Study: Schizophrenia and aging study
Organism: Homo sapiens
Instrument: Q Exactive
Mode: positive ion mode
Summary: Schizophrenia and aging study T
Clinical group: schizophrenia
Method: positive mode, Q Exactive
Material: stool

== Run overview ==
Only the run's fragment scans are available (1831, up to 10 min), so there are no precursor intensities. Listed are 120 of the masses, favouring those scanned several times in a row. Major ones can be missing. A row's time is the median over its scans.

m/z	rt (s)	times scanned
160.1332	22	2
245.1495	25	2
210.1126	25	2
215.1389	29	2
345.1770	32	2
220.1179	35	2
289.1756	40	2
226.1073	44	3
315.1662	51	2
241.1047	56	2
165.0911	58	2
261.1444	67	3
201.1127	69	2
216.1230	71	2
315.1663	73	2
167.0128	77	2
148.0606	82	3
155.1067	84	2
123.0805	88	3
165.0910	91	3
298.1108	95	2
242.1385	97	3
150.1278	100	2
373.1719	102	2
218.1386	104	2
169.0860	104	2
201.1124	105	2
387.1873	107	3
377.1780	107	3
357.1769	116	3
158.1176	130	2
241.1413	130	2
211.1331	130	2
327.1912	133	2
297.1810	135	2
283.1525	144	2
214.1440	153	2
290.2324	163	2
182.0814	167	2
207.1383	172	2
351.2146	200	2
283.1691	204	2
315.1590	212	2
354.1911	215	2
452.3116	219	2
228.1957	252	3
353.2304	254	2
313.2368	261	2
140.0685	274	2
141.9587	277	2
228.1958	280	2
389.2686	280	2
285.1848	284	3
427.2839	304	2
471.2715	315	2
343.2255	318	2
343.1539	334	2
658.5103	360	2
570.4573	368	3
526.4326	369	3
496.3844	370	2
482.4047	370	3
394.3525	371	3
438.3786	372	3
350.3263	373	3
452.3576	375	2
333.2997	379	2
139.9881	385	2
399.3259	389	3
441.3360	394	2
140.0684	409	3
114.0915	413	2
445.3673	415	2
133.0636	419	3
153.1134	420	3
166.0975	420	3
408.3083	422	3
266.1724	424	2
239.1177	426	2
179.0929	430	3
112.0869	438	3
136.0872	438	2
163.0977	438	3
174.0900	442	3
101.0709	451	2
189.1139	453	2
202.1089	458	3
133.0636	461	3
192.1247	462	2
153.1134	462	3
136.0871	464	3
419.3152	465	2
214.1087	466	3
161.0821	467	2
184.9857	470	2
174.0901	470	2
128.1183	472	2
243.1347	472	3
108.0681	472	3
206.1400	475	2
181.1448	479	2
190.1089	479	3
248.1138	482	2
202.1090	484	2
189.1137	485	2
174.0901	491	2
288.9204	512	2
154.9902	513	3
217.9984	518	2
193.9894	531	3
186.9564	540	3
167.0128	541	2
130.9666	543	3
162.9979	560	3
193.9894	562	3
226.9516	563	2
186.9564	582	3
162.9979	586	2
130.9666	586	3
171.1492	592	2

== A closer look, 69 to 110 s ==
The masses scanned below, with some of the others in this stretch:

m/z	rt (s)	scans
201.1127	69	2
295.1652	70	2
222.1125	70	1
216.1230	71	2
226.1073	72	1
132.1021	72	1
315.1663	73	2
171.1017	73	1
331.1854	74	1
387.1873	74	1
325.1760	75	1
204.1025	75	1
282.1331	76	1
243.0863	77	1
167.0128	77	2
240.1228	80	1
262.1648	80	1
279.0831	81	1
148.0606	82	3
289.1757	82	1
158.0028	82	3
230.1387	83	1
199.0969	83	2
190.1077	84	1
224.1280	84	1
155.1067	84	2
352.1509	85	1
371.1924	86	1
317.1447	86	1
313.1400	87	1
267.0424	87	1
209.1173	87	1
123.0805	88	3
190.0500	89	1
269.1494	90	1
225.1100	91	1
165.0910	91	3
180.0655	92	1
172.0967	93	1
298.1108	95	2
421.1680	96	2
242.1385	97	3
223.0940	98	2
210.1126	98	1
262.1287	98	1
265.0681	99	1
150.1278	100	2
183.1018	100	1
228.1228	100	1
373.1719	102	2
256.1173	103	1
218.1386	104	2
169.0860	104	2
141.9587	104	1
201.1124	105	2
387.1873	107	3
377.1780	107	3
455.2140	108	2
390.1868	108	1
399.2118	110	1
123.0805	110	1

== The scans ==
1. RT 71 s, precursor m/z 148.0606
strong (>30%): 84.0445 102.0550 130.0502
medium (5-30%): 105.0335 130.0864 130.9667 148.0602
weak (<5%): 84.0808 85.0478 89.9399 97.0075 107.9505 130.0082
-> Best structure, with high confidence: glutamic acid, NC(CCC(=O)O)C(=O)O (C5H9NO4, [M+H]+). Class: Carboxylic acids and derivatives.
Possible structures for C5H9NO4 [M+H]+ (probability):
- glutamic acid, NC(CCC(=O)O)C(=O)O: 0.92
- not listed: 0.08
Peak formulas, by exact mass:
- 84.0445 C4H6NO+ (loss of CH2O2 + H2O)
- 102.0550 C4H8NO2+ (loss of CH2O2)
- 130.0502 C5H8NO3+ (loss of H2O)
- 148.0602 C5H10NO4+ precursor

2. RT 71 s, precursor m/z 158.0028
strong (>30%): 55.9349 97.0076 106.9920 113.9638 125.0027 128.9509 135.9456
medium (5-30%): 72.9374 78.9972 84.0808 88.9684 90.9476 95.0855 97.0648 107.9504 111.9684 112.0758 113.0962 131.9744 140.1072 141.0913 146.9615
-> Likely iron adduct ion: FeC5H10O2+.

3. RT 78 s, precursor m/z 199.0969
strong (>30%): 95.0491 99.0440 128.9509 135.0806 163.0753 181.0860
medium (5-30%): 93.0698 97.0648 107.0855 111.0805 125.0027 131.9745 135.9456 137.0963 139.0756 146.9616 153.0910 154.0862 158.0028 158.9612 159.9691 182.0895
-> The ion is C10H15O4+.
Peak formulas, by exact mass:
- 93.0698 C7H9+
- 95.0491 C6H7O+
- 97.0648 C6H9O+
- 99.0440 C5H7O2+
- 107.0855 C8H11+ (loss of C2H4O4)
- 111.0805 C7H11O+ (loss of C3H4O3)
- 135.0806 C9H11O+ (loss of CH2O2 + H2O)
- 137.0963 C9H13O+ (loss of CH2O3)
- 139.0756 C8H11O2+ (loss of C2H4O2)
- 153.0910 C9H13O2+ (loss of CH2O2)
- 163.0753 C10H11O2+ (loss of 2 H2O)
- 181.0860 C10H13O3+ (loss of H2O)

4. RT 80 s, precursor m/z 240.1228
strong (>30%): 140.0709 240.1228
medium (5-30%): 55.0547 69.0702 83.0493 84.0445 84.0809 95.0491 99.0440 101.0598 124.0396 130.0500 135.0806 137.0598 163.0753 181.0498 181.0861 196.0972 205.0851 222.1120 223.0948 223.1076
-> The ion is C12H18NO4+.
Peak formulas, by exact mass:
- 55.0547 C4H7+
- 69.0702 C5H9+
- 83.0493 C5H7O+
- 84.0445 C4H6NO+
- 84.0809 C5H10N+
- 95.0491 C6H7O+
- 99.0440 C5H7O2+
- 101.0598 C5H9O2+
- 124.0396 C6H6NO2+
- 130.0500 C5H8NO3+
- 135.0806 C9H11O+
- 137.0598 C8H9O2+
- 140.0709 C7H10NO2+
- 163.0753 C10H11O2+ (loss of C2H7NO2)
- 181.0498 C9H9O4+ (loss of C3H9N)
- 181.0861 C10H13O3+ (loss of C2H5NO)
- 196.0972 C10H14NO3+ (loss of C2H4O)
- 205.0851 C12H13O3+ (loss of H2O + NH3)
- 222.1120 C12H16NO3+ (loss of H2O)
- 240.1228 C12H18NO4+ precursor

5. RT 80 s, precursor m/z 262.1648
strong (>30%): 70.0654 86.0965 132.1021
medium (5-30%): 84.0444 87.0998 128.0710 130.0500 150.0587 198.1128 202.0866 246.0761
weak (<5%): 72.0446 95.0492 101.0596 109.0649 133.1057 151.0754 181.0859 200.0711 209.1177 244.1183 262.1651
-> Likely formula C12H23NO5 ([M+H]+, ion C12H24NO5+). Class: Carboxylic acids and derivatives.
Peak formulas, by exact mass:
- 70.0654 C4H8N+
- 84.0444 C4H6NO+
- 86.0965 C5H12N+
- 128.0710 C6H10NO2+
- 130.0500 C5H8NO3+
- 132.1021 C6H14NO2+
- 151.0754 C9H11O2+
- 198.1128 C10H16NO3+
- 209.1177 C12H17O3+ (loss of 2 H2O + NH3)
- 262.1651 C12H24NO5+ precursor

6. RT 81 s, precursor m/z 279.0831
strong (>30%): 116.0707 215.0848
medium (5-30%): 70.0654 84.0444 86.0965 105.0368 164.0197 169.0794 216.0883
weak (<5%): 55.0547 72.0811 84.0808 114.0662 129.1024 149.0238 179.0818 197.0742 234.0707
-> Formula candidates: C10H19N2O3S2+ 0.62. Top candidate: [M+H]+ of C10H18N2O3S2. If C10H19N2O3S2+: assigned product ions: 215.0848 C9H15N2O2S+, 169.0794 C8H13N2S+, 164.0197 C5H10NOS2+, 129.1024 C6H13N2O+, 116.0707 C5H10NO2+, 105.0368 C4H9OS+, 86.0965 C5H12N+, 84.0808 C5H10N+, 84.0444 C4H6NO+, 70.0654 C4H8N+.

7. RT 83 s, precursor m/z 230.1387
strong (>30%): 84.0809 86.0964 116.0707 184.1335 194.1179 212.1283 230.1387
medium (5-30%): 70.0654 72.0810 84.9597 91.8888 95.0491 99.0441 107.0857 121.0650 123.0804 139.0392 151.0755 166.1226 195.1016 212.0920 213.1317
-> Likely formula C11H19NO4 ([M+H]+, ion C11H20NO4+). Class: Carboxylic acids and derivatives.
Peak formulas, by exact mass:
- 70.0654 C4H8N+
- 72.0810 C4H10N+
- 84.0809 C5H10N+
- 86.0964 C5H12N+
- 95.0491 C6H7O+
- 99.0441 C5H7O2+
- 107.0857 C8H11+
- 116.0707 C5H10NO2+
- 121.0650 C8H9O+
- 123.0804 C8H11O+
- 151.0755 C9H11O2+
- 166.1226 C10H16NO+ (loss of CH2O2 + H2O)
- 184.1335 C10H18NO2+ (loss of CH2O2)
- 194.1179 C11H16NO2+ (loss of 2 H2O)
- 195.1016 C11H15O3+ (loss of H2O + NH3)
- 212.1283 C11H18NO3+ (loss of H2O)
- 230.1387 C11H20NO4+ precursor

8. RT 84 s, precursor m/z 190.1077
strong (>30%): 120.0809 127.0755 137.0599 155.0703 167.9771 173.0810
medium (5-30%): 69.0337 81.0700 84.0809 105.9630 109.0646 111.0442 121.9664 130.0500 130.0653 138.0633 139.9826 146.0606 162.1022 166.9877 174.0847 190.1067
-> Likely formula C8H12O4 ([M+NH4]+, ion C8H16NO4+).
Peak formulas, by exact mass:
- 69.0337 C4H5O+
- 81.0700 C6H9+
- 109.0646 C7H9O+
- 111.0442 C6H7O2+
- 127.0755 C7H11O2+ (loss of CH5NO2)
- 137.0599 C8H9O2+ (loss of 2 H2O + NH3)
- 155.0703 C8H11O3+ (loss of H2O + NH3)
- 173.0810 C8H13O4+ (loss of NH3)
- 190.1067 C8H16NO4+ precursor

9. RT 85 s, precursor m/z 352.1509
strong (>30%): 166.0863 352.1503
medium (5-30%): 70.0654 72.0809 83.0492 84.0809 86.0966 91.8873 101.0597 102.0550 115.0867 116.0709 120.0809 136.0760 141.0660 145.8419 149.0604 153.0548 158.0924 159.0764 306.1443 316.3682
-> Low-mass fragments fit 166.0863 C9H12NO2+, 159.0764 C6H11N2O3+, 158.0924 C6H12N3O2+, 153.0548 C8H9O3+, 141.0660 C6H9N2O2+, 136.0760 C8H10NO+, 120.0809 C8H10N+, 116.0709 C5H10NO2+, 115.0867 C5H11N2O+, 102.0550 C4H8NO2+, 101.0597 C5H9O2+, 86.0966 C5H12N+, 84.0809 C5H10N+, 83.0492 C5H7O+, 72.0809 C4H10N+, 70.0654 C4H8N+. Commonly read as 136.0760 (tyrosine immonium), 120.0809 (phenylalanine immonium), 86.0966 (leucine or isoleucine immonium), though other structures fit. Formula candidates: C16H22N3O6+ 0.30. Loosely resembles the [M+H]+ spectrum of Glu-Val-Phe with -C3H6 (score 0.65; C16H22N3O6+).

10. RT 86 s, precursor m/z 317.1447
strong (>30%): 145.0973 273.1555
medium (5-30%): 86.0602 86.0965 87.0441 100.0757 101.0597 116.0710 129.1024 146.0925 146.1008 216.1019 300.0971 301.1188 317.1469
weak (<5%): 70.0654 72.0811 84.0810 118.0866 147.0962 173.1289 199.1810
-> Precursor loses CO2 to 273.1555. Low-mass fragments fit 146.0925 C5H12N3O2+, 145.0973 C6H13N2O2+, 129.1024 C6H13N2O+, 116.0710 C5H10NO2+, 101.0597 C5H9O2+, 100.0757 C5H10NO+, 87.0441 C4H7O2+, 86.0965 C5H12N+, 86.0602 C4H8NO+. Commonly read as 86.0965 (leucine or isoleucine immonium), though other structures fit.

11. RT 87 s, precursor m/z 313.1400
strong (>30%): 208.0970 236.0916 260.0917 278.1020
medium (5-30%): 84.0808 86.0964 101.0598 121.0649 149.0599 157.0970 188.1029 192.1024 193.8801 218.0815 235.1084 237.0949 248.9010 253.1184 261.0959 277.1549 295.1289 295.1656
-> Precursor loses H2O to 295.1289, H2O + NH3 to 278.1020, C2H4O2 to 253.1184. Formula candidates: C14H21N2O6+ 0.61. Top candidate: [M+H]+ of C14H20N2O6. If C14H21N2O6+: fragment formulas: 295.1289 C14H19N2O5+, 278.1020 C14H16NO5+, 260.0917 C14H14NO4+, 253.1184 C12H17N2O4+, 236.0916 C12H14NO4+, 235.1084 C12H15N2O3+, 218.0815 C12H12NO3+, 208.0970 C11H14NO3+, 192.1024 C11H14NO2+, 157.0970 C7H13N2O2+, 149.0599 C9H9O2+, 121.0649 C8H9O+, 101.0598 C5H9O2+, 86.0964 C5H12N+, 84.0808 C5H10N+.

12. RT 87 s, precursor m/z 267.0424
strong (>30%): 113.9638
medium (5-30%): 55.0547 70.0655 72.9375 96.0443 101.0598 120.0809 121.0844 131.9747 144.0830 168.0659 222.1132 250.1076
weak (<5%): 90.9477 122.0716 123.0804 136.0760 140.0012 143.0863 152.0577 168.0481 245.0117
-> Low-mass fragments fit 168.0659 C8H10NO3+, 120.0809 C8H10N+, 101.0598 C5H9O2+, 96.0443 C5H6NO+, 70.0655 C4H8N+, 55.0547 C4H7+.

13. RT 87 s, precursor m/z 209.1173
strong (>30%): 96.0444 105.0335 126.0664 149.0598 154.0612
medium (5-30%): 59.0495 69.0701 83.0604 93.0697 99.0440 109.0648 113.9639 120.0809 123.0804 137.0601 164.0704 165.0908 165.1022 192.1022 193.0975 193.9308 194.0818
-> Best ion formula, uncertain: C12H17O3+.

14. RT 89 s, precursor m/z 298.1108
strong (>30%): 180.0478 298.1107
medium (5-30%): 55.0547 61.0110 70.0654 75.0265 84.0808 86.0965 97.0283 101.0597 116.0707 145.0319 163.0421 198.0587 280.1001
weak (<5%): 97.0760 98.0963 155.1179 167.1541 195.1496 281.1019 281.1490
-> Best ion formula, uncertain: C14H20NO4S+. This scan alone may not settle the call.
Peak formulas, by exact mass:
- 55.0547 C4H7+
- 61.0110 C2H5S+
- 70.0654 C4H8N+
- 75.0265 C3H7S+
- 84.0808 C5H10N+
- 86.0965 C5H12N+
- 97.0283 C5H5O2+
- 98.0963 C6H12N+
- 101.0597 C5H9O2+
- 116.0707 C5H10NO2+
- 145.0319 C6H9O2S+
- 163.0421 C6H11O3S+
- 180.0478 C9H10NOS+
- 198.0587 C9H12NO2S+
- 280.1001 C14H18NO3S+ (loss of H2O)
- 298.1107 C14H20NO4S+ precursor

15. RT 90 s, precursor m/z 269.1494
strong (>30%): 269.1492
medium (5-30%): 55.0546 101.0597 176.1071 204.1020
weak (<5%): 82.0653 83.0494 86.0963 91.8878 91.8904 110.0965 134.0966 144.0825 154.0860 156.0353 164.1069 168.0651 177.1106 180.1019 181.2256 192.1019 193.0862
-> Best ion formula, uncertain: C13H21N2O4+. This ion alone may not settle the call.
Peak formulas, by exact mass:
- 55.0546 C4H7+
- 82.0653 C5H8N+
- 83.0494 C5H7O+
- 86.0963 C5H12N+
- 101.0597 C5H9O2+
- 110.0965 C7H12N+
- 134.0966 C9H12N+
- 154.0860 C8H12NO2+
- 164.1069 C10H14NO+
- 168.0651 C8H10NO3+
- 176.1071 C11H14NO+ (loss of C2H7NO3)
- 180.1019 C10H14NO2+ (loss of C3H7NO2)
- 192.1019 C11H14NO2+ (loss of C2H7NO2)
- 193.0862 C11H13O3+ (loss of C2H8N2O)
- 204.1020 C12H14NO2+
- 269.1492 C13H21N2O4+ precursor

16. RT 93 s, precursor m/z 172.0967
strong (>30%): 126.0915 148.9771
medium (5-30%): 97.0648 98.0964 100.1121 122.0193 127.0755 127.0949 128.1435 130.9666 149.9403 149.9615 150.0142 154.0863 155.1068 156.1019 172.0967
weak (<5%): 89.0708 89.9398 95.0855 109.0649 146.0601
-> The ion is C8H14NO3+.
Peak formulas, by exact mass:
- 95.0855 C7H11+ (loss of CH3NO3)
- 97.0648 C6H9O+ (loss of C2H5NO2)
- 98.0964 C6H12N+ (loss of C2H2O3)
- 100.1121 C6H14N+ (loss of C2O3)
- 109.0649 C7H9O+ (loss of CH5NO2)
- 126.0915 C7H12NO+ (loss of CH2O2)
- 127.0755 C7H11O2+ (loss of CH3NO)
- 154.0863 C8H12NO2+ (loss of H2O)
- 172.0967 C8H14NO3+ precursor

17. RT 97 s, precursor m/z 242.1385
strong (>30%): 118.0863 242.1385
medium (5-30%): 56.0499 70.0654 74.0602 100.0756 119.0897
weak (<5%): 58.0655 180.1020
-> The ion is C12H20NO4+. Class: Phenol ethers.
Peak formulas, by exact mass:
- 56.0499 C3H6N+
- 70.0654 C4H8N+
- 74.0602 C3H8NO+
- 100.0756 C5H10NO+
- 118.0863 C5H12NO2+
- 180.1020 C10H14NO2+ (loss of C2H6O2)
- 242.1385 C12H20NO4+ precursor

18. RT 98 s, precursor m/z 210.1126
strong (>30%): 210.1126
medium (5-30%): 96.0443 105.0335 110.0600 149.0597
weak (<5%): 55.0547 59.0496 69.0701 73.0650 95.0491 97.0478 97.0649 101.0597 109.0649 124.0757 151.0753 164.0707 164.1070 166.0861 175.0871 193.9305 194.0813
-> The ion is C11H16NO3+.
Peak formulas, by exact mass:
- 55.0547 C4H7+
- 59.0496 C3H7O+
- 69.0701 C5H9+
- 73.0650 C4H9O+
- 96.0443 C5H6NO+
- 97.0649 C6H9O+
- 101.0597 C5H9O2+
- 105.0335 C7H5O+
- 109.0649 C7H9O+
- 110.0600 C6H8NO+
- 124.0757 C7H10NO+ (loss of C4H6O2)
- 149.0597 C9H9O2+ (loss of C2H7NO)
- 151.0753 C9H11O2+ (loss of C2H5NO)
- 164.0707 C9H10NO2+ (loss of C2H6O)
- 164.1070 C10H14NO+ (loss of CH2O2)
- 166.0861 C9H12NO2+ (loss of C2H4O)
- 194.0813 C10H12NO3+ (loss of CH4)
- 210.1126 C11H16NO3+ precursor

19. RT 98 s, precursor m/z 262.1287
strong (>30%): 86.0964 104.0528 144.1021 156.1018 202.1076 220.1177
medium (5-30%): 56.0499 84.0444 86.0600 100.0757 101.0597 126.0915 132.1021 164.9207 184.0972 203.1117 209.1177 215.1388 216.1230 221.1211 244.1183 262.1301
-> Tentatively CC(=O)OC(C)C(NC(C(=O)O)C(C)C)C(=O)O (C11H19NO6, [M+H]+). Class: Carboxylic acids and derivatives.
Possible structures for C11H19NO6 [M+H]+ (probability):
- CC(=O)OC(C)C(NC(C(=O)O)C(C)C)C(=O)O: 0.59
- not listed: 0.41
Peak formulas, by exact mass:
- 56.0499 C3H6N+
- 84.0444 C4H6NO+
- 86.0600 C4H8NO+
- 86.0964 C5H12N+
- 100.0757 C5H10NO+
- 101.0597 C5H9O2+
- 126.0915 C7H12NO+
- 132.1021 C6H14NO2+
- 144.1021 C7H14NO2+
- 156.1018 C8H14NO2+
- 184.0972 C9H14NO3+ (loss of C2H6O3)
- 202.1076 C9H16NO4+ (loss of C2H4O2)
- 216.1230 C10H18NO4+ (loss of CH2O2)
- 220.1177 C9H18NO5+ (loss of C2H2O)
- 244.1183 C11H18NO5+ (loss of H2O)
- 262.1301 C11H20NO6+ precursor

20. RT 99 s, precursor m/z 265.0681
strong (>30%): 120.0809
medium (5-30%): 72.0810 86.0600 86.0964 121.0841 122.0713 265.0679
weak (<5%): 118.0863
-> Low-mass fragments fit 122.0713 C6H8N3+, 86.0964 C5H12N+, 86.0600 C4H8NO+, 72.0810 C4H10N+. Formula candidates: C9H17N2O3S2+ 0.11.

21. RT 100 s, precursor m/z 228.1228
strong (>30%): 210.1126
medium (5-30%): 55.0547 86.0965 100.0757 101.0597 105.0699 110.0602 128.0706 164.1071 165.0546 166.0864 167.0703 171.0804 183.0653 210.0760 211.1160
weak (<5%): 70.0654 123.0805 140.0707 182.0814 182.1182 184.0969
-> Likely formula C11H17NO4 ([M+H]+, ion C11H18NO4+).
Peak formulas, by exact mass:
- 55.0547 C4H7+
- 70.0654 C4H8N+
- 86.0965 C5H12N+
- 100.0757 C5H10NO+
- 101.0597 C5H9O2+
- 105.0699 C8H9+
- 110.0602 C6H8NO+
- 123.0805 C8H11O+
- 128.0706 C6H10NO2+
- 140.0707 C7H10NO2+ (loss of C4H8O2)
- 164.1071 C10H14NO+ (loss of CH2O2 + H2O)
- 165.0546 C9H9O3+
- 166.0864 C9H12NO2+ (loss of C2H6O2)
- 167.0703 C9H11O3+ (loss of C2H7NO)
- 182.0814 C9H12NO3+ (loss of C2H6O)
- 182.1182 C10H16NO2+ (loss of CH2O2)
- 183.0653 C9H11O4+ (loss of C2H7N)
- 184.0969 C9H14NO3+ (loss of C2H4O)
- 210.1126 C11H16NO3+ (loss of H2O)

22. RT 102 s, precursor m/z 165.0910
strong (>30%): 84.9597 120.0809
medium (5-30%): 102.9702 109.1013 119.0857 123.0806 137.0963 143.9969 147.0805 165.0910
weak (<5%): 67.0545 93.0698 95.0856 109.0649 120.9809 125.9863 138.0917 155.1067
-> Precursor loses CO to 137.0963. Low-mass fragments fit 137.0963 C9H13O+, 123.0806 C8H11O+, 120.0809 C8H10N+, 119.0857 C9H11+, 109.1013 C8H13+. Commonly read as 120.0809 (phenylalanine immonium), though other structures fit.

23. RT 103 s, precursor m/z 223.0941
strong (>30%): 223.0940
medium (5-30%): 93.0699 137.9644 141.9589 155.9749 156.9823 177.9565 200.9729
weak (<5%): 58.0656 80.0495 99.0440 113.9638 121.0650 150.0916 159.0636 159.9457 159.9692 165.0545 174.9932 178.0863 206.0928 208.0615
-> Reads as inorganic or metal-containing ion. This scan alone may not settle the call.

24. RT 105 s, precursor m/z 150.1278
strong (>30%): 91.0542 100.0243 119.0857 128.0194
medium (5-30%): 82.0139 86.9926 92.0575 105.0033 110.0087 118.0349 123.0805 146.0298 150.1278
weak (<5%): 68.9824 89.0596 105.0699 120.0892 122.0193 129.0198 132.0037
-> The ion is C10H16N+.

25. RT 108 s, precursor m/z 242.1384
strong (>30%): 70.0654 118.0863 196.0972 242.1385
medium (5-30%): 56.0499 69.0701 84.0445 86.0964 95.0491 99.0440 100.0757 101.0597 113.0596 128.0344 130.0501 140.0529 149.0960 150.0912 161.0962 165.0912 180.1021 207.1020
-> Best ion formula, uncertain: C12H20NO4+.
Peak formulas, by exact mass:
- 56.0499 C3H6N+
- 69.0701 C5H9+
- 70.0654 C4H8N+
- 84.0445 C4H6NO+
- 86.0964 C5H12N+
- 95.0491 C6H7O+
- 99.0440 C5H7O2+
- 100.0757 C5H10NO+
- 101.0597 C5H9O2+
- 113.0596 C6H9O2+
- 118.0863 C5H12NO2+
- 128.0344 C5H6NO3+
- 130.0501 C5H8NO3+
- 149.0960 C10H13O+ (loss of C2H7NO3)
- 150.0912 C9H12NO+ (loss of C3H8O3)
- 161.0962 C11H13O+
- 165.0912 C10H13O2+ (loss of C2H7NO2)
- 180.1021 C10H14NO2+ (loss of C2H6O2)
- 196.0972 C10H14NO3+ (loss of C2H6O)
- 207.1020 C12H15O3+ (loss of H2O + NH3)
- 242.1385 C12H20NO4+ precursor

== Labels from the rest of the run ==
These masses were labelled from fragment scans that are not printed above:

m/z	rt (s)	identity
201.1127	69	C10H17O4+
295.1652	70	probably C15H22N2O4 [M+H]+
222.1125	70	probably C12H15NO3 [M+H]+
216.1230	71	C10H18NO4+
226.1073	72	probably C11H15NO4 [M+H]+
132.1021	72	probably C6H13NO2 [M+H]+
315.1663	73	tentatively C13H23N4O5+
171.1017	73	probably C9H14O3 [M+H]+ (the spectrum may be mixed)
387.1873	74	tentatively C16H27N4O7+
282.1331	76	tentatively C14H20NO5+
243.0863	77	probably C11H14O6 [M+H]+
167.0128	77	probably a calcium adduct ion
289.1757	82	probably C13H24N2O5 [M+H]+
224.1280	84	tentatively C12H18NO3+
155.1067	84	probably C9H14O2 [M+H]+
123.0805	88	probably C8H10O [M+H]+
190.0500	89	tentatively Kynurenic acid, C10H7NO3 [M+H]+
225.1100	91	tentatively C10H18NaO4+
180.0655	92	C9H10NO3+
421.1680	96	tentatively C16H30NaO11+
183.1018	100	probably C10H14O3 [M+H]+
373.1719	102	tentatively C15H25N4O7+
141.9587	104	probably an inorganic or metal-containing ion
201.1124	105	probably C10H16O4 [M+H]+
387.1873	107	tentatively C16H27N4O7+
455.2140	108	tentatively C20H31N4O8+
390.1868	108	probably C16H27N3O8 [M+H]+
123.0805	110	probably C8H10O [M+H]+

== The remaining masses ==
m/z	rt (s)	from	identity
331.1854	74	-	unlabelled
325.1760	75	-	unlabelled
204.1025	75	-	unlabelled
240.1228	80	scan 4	C12H18NO4+
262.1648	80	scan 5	probably C12H23NO5 [M+H]+
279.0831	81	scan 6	unlabelled
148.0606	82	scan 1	glutamic acid, C5H9NO4 [M+H]+
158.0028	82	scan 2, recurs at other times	probably an iron adduct ion (perhaps background, or a peak's tail)
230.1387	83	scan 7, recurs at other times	probably C11H19NO4 [M+H]+ (perhaps background, or a peak's tail)
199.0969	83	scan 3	C10H15O4+
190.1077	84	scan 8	probably C8H12O4 [M+NH4]+
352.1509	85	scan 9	unlabelled
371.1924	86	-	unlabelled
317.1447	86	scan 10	unlabelled
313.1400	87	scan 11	unlabelled
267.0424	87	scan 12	unlabelled
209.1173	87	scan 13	tentatively C12H17O3+
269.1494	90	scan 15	tentatively C13H21N2O4+
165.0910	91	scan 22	unlabelled
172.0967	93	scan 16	C8H14NO3+
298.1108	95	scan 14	tentatively C14H20NO4S+
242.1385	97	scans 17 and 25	C12H20NO4+
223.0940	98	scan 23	probably an inorganic or metal-containing ion
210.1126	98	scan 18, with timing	probably [M+H-H2O]+ of the molecule that gives 228.1228 (C11H17NO4)
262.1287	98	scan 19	tentatively CC(=O)OC(C)C(NC(C(=O)O)C(C)C)C(=O)O, C11H19NO6 [M+H]+
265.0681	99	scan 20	unlabelled
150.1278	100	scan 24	probably C10H16N+
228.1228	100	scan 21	probably C11H17NO4 [M+H]+
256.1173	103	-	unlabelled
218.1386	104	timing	probably [M+NH4]+ of the molecule that gives 201.1124 (C10H16O4)
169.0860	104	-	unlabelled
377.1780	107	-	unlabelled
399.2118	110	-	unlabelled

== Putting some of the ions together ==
- At 100 s, 2 masses probably come from one molecule, C11H17NO4: 228.1228 [M+H]+ and 210.1126 [M+H-H2O]+.
- At 105 s, 2 masses probably come from one molecule, C10H16O4: 201.1124 [M+H]+ and 218.1386 [M+NH4]+.